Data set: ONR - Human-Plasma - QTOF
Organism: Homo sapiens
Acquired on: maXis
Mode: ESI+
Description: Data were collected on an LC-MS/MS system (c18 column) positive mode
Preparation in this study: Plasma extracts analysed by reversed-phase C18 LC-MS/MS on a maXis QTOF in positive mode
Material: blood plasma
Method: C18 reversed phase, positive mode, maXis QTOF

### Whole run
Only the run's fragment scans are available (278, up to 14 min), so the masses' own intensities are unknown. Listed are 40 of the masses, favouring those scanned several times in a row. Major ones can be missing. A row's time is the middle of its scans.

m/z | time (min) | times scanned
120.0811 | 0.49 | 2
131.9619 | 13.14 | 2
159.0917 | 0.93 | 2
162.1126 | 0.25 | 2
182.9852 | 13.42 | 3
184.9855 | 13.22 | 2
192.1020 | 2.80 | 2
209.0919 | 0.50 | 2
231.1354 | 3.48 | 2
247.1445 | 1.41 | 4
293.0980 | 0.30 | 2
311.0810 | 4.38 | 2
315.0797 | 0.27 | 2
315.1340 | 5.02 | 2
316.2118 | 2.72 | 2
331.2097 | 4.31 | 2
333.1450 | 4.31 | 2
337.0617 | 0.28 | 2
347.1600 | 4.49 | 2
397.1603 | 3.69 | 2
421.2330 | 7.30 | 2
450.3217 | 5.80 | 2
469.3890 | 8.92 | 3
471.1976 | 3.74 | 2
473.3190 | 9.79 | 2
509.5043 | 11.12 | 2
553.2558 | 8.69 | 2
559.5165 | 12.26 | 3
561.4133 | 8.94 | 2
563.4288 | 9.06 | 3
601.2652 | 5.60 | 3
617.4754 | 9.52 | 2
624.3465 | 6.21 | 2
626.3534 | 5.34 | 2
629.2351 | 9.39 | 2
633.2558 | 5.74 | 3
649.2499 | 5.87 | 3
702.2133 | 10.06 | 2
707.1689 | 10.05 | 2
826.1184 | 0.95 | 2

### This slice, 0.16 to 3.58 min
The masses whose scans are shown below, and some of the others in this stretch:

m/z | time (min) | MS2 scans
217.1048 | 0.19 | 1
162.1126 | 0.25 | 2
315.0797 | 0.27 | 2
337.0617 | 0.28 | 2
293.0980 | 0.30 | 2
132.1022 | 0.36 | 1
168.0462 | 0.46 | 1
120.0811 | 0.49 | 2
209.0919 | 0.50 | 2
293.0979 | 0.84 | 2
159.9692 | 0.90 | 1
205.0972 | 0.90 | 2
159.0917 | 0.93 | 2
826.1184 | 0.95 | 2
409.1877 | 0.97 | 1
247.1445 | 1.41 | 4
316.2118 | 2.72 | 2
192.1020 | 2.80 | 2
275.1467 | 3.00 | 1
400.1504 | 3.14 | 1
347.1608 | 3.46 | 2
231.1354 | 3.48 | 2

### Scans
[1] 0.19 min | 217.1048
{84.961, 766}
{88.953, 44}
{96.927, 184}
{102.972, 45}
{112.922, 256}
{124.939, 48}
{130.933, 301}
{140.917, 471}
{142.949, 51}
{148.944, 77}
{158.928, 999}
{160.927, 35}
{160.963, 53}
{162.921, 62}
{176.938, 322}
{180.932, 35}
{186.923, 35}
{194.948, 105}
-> Reads as inorganic or metal-containing ion.

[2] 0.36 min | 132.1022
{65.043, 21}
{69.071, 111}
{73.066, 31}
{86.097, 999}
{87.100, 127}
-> [M+H]+ of C6H13NO2; a weak lead is Leucine, CC(C)CC(N)C(=O)O or something close to it.
Peak assignments: 69.071 C5H9+; 86.097 C5H12N+

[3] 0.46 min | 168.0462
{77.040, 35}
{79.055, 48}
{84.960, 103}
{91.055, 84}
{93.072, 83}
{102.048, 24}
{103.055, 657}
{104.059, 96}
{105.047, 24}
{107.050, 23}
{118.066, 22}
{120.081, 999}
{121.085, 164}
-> By mass alone: 120.081 C8H10N+, 103.055 C8H7+.

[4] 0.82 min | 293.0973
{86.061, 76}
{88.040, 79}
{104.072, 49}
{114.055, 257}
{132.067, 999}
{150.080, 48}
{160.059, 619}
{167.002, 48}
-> [M+H]+ of C10H16N2O8, probably EDTA, O=C(O)CN(CCN(CC(=O)O)CC(=O)O)CC(=O)O. A better scan would help confirm this.
Structure candidates for C10H16N2O8 [M+H]+, most likely first: 0.84 EDTA, O=C(O)CN(CCN(CC(=O)O)CC(=O)O)CC(=O)O; 0.16 none of these
Peak assignments: 88.040 C3H6NO2+; 114.055 C5H8NO2+; 132.067 C5H10NO3+

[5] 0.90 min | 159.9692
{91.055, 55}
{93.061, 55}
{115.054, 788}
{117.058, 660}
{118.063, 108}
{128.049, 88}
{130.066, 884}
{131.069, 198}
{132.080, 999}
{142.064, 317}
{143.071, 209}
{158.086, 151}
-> No annotation.

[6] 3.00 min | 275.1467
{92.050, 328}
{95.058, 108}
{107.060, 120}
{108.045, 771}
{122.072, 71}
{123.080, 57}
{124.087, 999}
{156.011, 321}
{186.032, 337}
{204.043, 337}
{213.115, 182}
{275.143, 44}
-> By mass alone: 108.045 C6H6NO+, 92.050 C6H6N+.

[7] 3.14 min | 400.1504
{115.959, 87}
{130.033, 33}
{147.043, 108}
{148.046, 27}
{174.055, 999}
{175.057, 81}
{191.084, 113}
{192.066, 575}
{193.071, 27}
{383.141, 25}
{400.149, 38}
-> Ion formula probably C20H22N3O6+.
Peak assignments: 147.043 C7H5N3O+•; 174.055 C10H8NO2+; 192.066 C10H10NO3+; 400.149 C20H22N3O6+ (precursor)

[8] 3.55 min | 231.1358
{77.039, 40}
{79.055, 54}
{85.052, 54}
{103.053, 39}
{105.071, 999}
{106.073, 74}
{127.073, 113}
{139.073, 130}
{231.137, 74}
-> Ion C11H15N6+, likely [M+H]+ of C11H14N6; structure open.
Structure candidates for C11H14N6 [M+H]+, most likely first: 0.50 2-N-[(2-methylphenyl)methyl]-1,3,5-triazine-2,4,6-triamine, Cc1ccccc1CNc1nc(N)nc(N)n1; 0.04 2-N-[(4-methylphenyl)methyl]-1,3,5-triazine-2,4,6-triamine, Cc1ccc(CNc2nc(N)nc(N)n2)cc1; 0.46 none of these
Peak assignments: 79.055 C6H7+; 231.137 C11H15N6+ (precursor)

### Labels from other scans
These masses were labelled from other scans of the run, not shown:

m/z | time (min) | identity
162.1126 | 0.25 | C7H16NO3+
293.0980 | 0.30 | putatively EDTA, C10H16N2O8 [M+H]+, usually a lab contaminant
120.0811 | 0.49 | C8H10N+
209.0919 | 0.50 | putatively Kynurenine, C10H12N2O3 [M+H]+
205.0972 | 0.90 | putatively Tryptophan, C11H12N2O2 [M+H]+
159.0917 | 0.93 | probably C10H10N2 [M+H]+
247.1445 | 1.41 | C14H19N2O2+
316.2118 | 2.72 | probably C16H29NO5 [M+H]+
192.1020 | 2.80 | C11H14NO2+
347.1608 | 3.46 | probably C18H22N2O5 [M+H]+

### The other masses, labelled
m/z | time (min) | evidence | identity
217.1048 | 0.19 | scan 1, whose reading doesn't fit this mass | no label
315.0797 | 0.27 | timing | probably [M+Na]+ of the molecule that gives 293.0980 (putatively EDTA), usually a lab contaminant
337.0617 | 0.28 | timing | probably [M+2Na-H]+ of the molecule that gives 293.0980 (putatively EDTA), usually a lab contaminant
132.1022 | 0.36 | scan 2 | tentatively Leucine or an isomer, C6H13NO2 [M+H]+
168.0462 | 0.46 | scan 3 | no label
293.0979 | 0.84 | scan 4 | likely EDTA, C10H16N2O8 [M+H]+, usually a lab contaminant
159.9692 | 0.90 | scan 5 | no label
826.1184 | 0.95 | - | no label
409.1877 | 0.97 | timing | probably [2M+H]+ of the molecule that gives 205.0972 (putatively Tryptophan)
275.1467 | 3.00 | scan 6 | no label
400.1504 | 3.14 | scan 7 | tentatively C20H22N3O6+
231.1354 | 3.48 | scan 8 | probably C11H14N6 [M+H]+

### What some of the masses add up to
- At 0.30 min, 3 masses probably come from one molecule, putatively EDTA (C10H16N2O8), usually a lab contaminant: 293.0980 [M+H]+, 315.0797 [M+Na]+ and 337.0617 [M+2Na-H]+.
- At 0.90 min, 2 masses probably come from one molecule, putatively Tryptophan (C11H12N2O2): 205.0972 [M+H]+ and 409.1877 [2M+H]+.